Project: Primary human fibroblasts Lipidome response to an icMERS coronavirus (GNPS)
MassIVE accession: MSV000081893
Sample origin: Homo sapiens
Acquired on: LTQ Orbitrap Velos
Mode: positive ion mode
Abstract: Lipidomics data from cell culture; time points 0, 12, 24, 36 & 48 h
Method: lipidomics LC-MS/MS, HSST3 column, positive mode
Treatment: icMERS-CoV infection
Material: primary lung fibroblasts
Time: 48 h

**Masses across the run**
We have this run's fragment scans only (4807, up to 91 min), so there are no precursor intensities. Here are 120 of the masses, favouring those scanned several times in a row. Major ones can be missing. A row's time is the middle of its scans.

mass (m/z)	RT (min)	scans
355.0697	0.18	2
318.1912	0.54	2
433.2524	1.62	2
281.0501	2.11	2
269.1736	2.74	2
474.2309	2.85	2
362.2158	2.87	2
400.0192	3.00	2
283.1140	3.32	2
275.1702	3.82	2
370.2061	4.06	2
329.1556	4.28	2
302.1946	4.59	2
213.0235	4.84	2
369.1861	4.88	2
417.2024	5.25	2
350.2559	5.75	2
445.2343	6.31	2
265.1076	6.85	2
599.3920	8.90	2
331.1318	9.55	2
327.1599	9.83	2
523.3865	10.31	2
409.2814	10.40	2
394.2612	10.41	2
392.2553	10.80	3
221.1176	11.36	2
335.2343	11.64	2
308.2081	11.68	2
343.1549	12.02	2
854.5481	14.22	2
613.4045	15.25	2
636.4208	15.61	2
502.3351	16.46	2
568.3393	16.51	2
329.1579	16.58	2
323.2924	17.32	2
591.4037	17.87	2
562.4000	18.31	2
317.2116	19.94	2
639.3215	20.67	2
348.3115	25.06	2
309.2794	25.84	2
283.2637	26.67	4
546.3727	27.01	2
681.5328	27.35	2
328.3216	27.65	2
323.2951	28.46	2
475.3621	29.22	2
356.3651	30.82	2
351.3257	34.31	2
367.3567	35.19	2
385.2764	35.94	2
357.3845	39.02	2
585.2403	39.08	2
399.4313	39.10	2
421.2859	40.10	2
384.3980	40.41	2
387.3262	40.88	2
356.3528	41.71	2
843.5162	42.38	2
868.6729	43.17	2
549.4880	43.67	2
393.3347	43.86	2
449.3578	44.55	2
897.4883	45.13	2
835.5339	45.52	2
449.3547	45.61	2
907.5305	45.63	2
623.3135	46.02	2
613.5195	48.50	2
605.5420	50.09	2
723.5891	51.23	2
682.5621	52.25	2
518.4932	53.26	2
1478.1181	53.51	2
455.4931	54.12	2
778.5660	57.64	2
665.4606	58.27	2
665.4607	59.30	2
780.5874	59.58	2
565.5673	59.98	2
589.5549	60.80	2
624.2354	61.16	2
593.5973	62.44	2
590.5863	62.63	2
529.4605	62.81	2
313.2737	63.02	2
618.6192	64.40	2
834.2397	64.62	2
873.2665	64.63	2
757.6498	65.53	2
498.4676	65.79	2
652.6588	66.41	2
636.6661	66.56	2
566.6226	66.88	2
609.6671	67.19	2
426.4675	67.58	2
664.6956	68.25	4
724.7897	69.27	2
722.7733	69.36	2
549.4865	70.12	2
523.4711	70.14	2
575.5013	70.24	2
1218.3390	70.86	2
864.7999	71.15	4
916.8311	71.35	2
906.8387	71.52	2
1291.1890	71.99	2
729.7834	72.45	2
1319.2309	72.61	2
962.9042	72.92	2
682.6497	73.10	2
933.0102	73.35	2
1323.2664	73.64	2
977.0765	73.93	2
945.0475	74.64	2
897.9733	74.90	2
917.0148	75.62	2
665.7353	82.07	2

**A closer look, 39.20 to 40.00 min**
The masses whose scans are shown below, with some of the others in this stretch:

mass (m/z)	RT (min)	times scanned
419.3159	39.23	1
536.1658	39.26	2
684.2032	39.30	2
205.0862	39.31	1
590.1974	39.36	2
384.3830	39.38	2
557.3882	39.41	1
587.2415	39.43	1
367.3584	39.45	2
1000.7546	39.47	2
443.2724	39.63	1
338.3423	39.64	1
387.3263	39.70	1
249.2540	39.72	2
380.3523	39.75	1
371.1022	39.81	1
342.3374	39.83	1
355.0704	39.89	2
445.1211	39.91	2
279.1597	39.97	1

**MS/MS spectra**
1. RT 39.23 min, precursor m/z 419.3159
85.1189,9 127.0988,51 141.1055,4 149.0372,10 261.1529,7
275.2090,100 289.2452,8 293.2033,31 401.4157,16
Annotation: Tentative composition C26H43O4+. A better scan would help confirm this. Much of the strong signal is not assigned to this ion.

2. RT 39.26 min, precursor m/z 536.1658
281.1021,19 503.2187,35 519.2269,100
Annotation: Reads as siloxane background ion. A better scan would help confirm this.

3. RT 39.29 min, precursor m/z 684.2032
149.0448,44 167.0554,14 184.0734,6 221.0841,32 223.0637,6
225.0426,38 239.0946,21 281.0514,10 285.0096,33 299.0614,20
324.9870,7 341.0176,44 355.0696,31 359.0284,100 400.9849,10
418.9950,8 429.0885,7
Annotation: Reads as siloxane background ion.

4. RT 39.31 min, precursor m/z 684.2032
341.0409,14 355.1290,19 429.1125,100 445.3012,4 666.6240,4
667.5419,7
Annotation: Reads as siloxane background ion. A better scan would help confirm this.

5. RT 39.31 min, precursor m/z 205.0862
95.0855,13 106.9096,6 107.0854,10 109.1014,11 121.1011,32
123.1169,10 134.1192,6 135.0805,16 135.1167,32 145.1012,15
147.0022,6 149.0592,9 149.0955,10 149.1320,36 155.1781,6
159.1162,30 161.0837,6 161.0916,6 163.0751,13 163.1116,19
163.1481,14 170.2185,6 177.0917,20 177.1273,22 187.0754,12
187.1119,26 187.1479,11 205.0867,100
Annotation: The ion is C12H13O3+. A better scan would help confirm this.

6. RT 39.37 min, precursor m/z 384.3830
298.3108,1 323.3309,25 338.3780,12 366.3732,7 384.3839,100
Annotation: Likely formula C24H49NO2 ([M+H]+, ion C24H50NO2+).
Peak assignments:
298.3108 = C19H40NO+ (C5H10O lost)
323.3309 = C22H43O+ (C2H7NO lost)
338.3780 = C23H48N+ (CH2O2 lost)
366.3732 = C24H48NO+ (H2O lost)
384.3839 = precursor
Possible structures for C24H49NO2 [M+H]+ (probability):
29% NAE 22:0, CCCCCCCCCCCCCCCCCCCCCC(=O)NCCO
71% not listed

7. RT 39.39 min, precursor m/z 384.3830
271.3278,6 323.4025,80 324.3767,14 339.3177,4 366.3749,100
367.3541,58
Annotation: Likely formula C24H49NO2 ([M+H]+, ion C24H50NO2+).
Peak assignments:
366.3749 = C24H48NO+ (H2O lost)
367.3541 = C24H47O2+ (NH3 lost)
Possible structures for C24H49NO2 [M+H]+ (probability):
39% NAE 22:0, CCCCCCCCCCCCCCCCCCCCCC(=O)NCCO
4% 8-(hexadecylamino)octanoic acid, CCCCCCCCCCCCCCCCNCCCCCCCC(=O)O
57% not listed

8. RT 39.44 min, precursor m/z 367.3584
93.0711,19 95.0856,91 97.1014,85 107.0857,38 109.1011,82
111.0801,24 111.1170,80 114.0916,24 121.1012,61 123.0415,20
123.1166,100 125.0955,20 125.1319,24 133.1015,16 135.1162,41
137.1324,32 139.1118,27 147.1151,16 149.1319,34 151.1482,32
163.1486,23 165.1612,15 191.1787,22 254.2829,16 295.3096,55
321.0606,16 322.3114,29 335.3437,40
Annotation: Likely formula C24H46O2 ([M+H]+, ion C24H47O2+). Likely class: Fatty Acyls.
Peak assignments:
93.0711 = C7H9+
95.0856 = C7H11+
97.1014 = C7H13+
107.0857 = C8H11+
109.1011 = C8H13+
111.0801 = C7H11O+
111.1170 = C8H15+
121.1012 = C9H13+
123.1166 = C9H15+
125.0955 = C8H13O+
125.1319 = C9H17+
133.1015 = C10H13+
135.1162 = C10H15+
137.1324 = C10H17+
139.1118 = C9H15O+
149.1319 = C11H17+
151.1482 = C11H19+
163.1486 = C12H19+
191.1787 = C14H23+

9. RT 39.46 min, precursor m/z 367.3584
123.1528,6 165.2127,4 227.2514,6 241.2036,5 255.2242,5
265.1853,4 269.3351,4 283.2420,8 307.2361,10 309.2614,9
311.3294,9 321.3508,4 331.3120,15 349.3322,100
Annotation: The ion is C24H47O2+. A better scan would help confirm this. Much of the strong signal is not assigned to this ion.

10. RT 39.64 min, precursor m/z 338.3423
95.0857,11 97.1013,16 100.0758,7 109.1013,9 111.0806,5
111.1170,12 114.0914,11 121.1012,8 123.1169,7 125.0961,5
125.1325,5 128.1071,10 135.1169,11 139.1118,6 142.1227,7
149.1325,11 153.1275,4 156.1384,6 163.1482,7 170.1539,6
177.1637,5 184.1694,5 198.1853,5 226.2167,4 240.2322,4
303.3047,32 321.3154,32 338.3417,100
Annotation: Likely formula C22H43NO ([M+H]+, ion C22H44NO+).
Peak assignments:
95.0857 = C7H11+
97.1013 = C7H13+
100.0758 = C5H10NO+
109.1013 = C8H13+
111.0806 = C7H11O+
111.1170 = C8H15+
114.0914 = C6H12NO+
121.1012 = C9H13+
123.1169 = C9H15+
125.0961 = C8H13O+
125.1325 = C9H17+
128.1071 = C7H14NO+
135.1169 = C10H15+
139.1118 = C9H15O+
142.1227 = C8H16NO+
149.1325 = C11H17+
153.1275 = C10H17O+
156.1384 = C9H18NO+
163.1482 = C12H19+
170.1539 = C10H20NO+
177.1637 = C13H21+
184.1694 = C11H22NO+
198.1853 = C12H24NO+
226.2167 = C14H28NO+
240.2322 = C15H30NO+ (C7H14 lost)
303.3047 = C22H39+ (H2O + NH3 lost)
321.3154 = C22H41O+ (NH3 lost)
338.3417 = precursor

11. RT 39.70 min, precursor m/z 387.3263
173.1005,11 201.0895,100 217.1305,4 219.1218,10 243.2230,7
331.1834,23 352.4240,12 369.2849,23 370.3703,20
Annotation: Tentative composition C24H44NaO2+. This ion alone may not settle the call.

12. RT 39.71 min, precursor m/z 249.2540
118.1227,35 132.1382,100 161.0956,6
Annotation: Small ions: 132.1382 C7H18NO+, 118.1227 C6H16NO+.

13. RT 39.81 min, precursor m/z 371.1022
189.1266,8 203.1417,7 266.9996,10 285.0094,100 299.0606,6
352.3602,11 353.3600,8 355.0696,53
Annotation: Reads as siloxane background ion.

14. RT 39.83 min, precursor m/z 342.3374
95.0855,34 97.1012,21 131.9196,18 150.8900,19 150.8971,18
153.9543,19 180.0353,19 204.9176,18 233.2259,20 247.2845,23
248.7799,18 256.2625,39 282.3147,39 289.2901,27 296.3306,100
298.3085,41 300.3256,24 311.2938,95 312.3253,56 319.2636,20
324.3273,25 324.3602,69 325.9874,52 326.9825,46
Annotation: Likely formula C21H43NO2 ([M+H]+, ion C21H44NO2+).
Peak assignments:
95.0855 = C7H11+
97.1012 = C7H13+
256.2625 = C16H34NO+ (C5H10O lost)
282.3147 = C19H40N+ (C2H4O2 lost)
289.2901 = C21H37+ (2 H2O + NH3 lost)
296.3306 = C20H42N+ (CH2O2 lost)
298.3085 = C19H40NO+ (C2H4O lost)
300.3256 = C19H42NO+ (C2H2O lost)
311.2938 = C20H39O2+ (CH5N lost)
312.3253 = C20H42NO+ (CH2O lost)
324.3273 = C21H42NO+ (H2O lost)
Possible structures for C21H43NO2 [M+H]+ (probability):
14% CCCCCCCCCCCCCCCNC(CC(C)C)C(=O)O
9% CCCCCCCCCCCCCCCNC(C(=O)O)C(C)CC
77% not listed

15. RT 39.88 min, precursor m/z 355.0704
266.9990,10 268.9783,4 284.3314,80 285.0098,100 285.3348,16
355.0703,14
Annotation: Reads as siloxane background ion.

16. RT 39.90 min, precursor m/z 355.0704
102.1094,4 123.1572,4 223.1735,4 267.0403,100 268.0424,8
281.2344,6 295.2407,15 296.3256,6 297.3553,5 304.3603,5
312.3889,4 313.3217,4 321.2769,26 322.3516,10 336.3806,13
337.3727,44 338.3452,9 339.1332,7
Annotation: Reads as siloxane background ion. A better scan would help confirm this.

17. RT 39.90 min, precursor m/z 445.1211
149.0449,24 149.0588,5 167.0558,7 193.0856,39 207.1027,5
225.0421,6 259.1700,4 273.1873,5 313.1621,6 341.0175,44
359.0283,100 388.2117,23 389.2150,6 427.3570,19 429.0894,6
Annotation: Reads as siloxane background ion.

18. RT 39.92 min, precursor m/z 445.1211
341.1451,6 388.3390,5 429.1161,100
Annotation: Reads as siloxane background ion. A better scan would help confirm this.

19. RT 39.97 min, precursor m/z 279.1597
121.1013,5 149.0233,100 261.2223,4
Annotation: Likely formula C16H22O4 ([M+H]+, ion C16H23O4+). Likely class: Benzene and substituted derivatives.
Peak assignments:
121.1013 = C9H13+
149.0233 = C8H5O3+

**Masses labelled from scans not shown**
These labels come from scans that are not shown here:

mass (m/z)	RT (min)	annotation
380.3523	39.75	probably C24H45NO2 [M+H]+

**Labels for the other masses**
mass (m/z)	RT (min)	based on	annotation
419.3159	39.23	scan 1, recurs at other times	tentatively C26H43O4+ (the spectrum may be mixed) (perhaps background, or a peak's tail)
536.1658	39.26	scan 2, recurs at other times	probably a siloxane background ion (perhaps background, or a peak's tail)
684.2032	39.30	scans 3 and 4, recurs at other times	probably a siloxane background ion (perhaps background, or a peak's tail)
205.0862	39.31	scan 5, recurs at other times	probably C12H13O3+ (perhaps background, or a peak's tail)
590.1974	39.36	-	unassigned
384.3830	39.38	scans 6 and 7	probably C24H49NO2 [M+H]+
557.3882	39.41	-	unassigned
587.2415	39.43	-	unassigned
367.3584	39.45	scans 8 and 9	probably C24H46O2 [M+H]+
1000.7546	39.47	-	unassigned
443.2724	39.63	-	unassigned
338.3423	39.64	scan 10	probably C22H43NO [M+H]+
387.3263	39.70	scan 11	tentatively C24H44NaO2+
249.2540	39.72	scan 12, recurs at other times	unassigned (perhaps background, or a peak's tail)
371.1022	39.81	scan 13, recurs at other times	probably a siloxane background ion (perhaps background, or a peak's tail)
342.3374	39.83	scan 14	probably C21H43NO2 [M+H]+
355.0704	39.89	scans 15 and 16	probably a siloxane background ion
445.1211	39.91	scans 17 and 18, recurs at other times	probably a siloxane background ion (perhaps background, or a peak's tail)
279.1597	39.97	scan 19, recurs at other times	probably C16H22O4 [M+H]+ (perhaps background, or a peak's tail)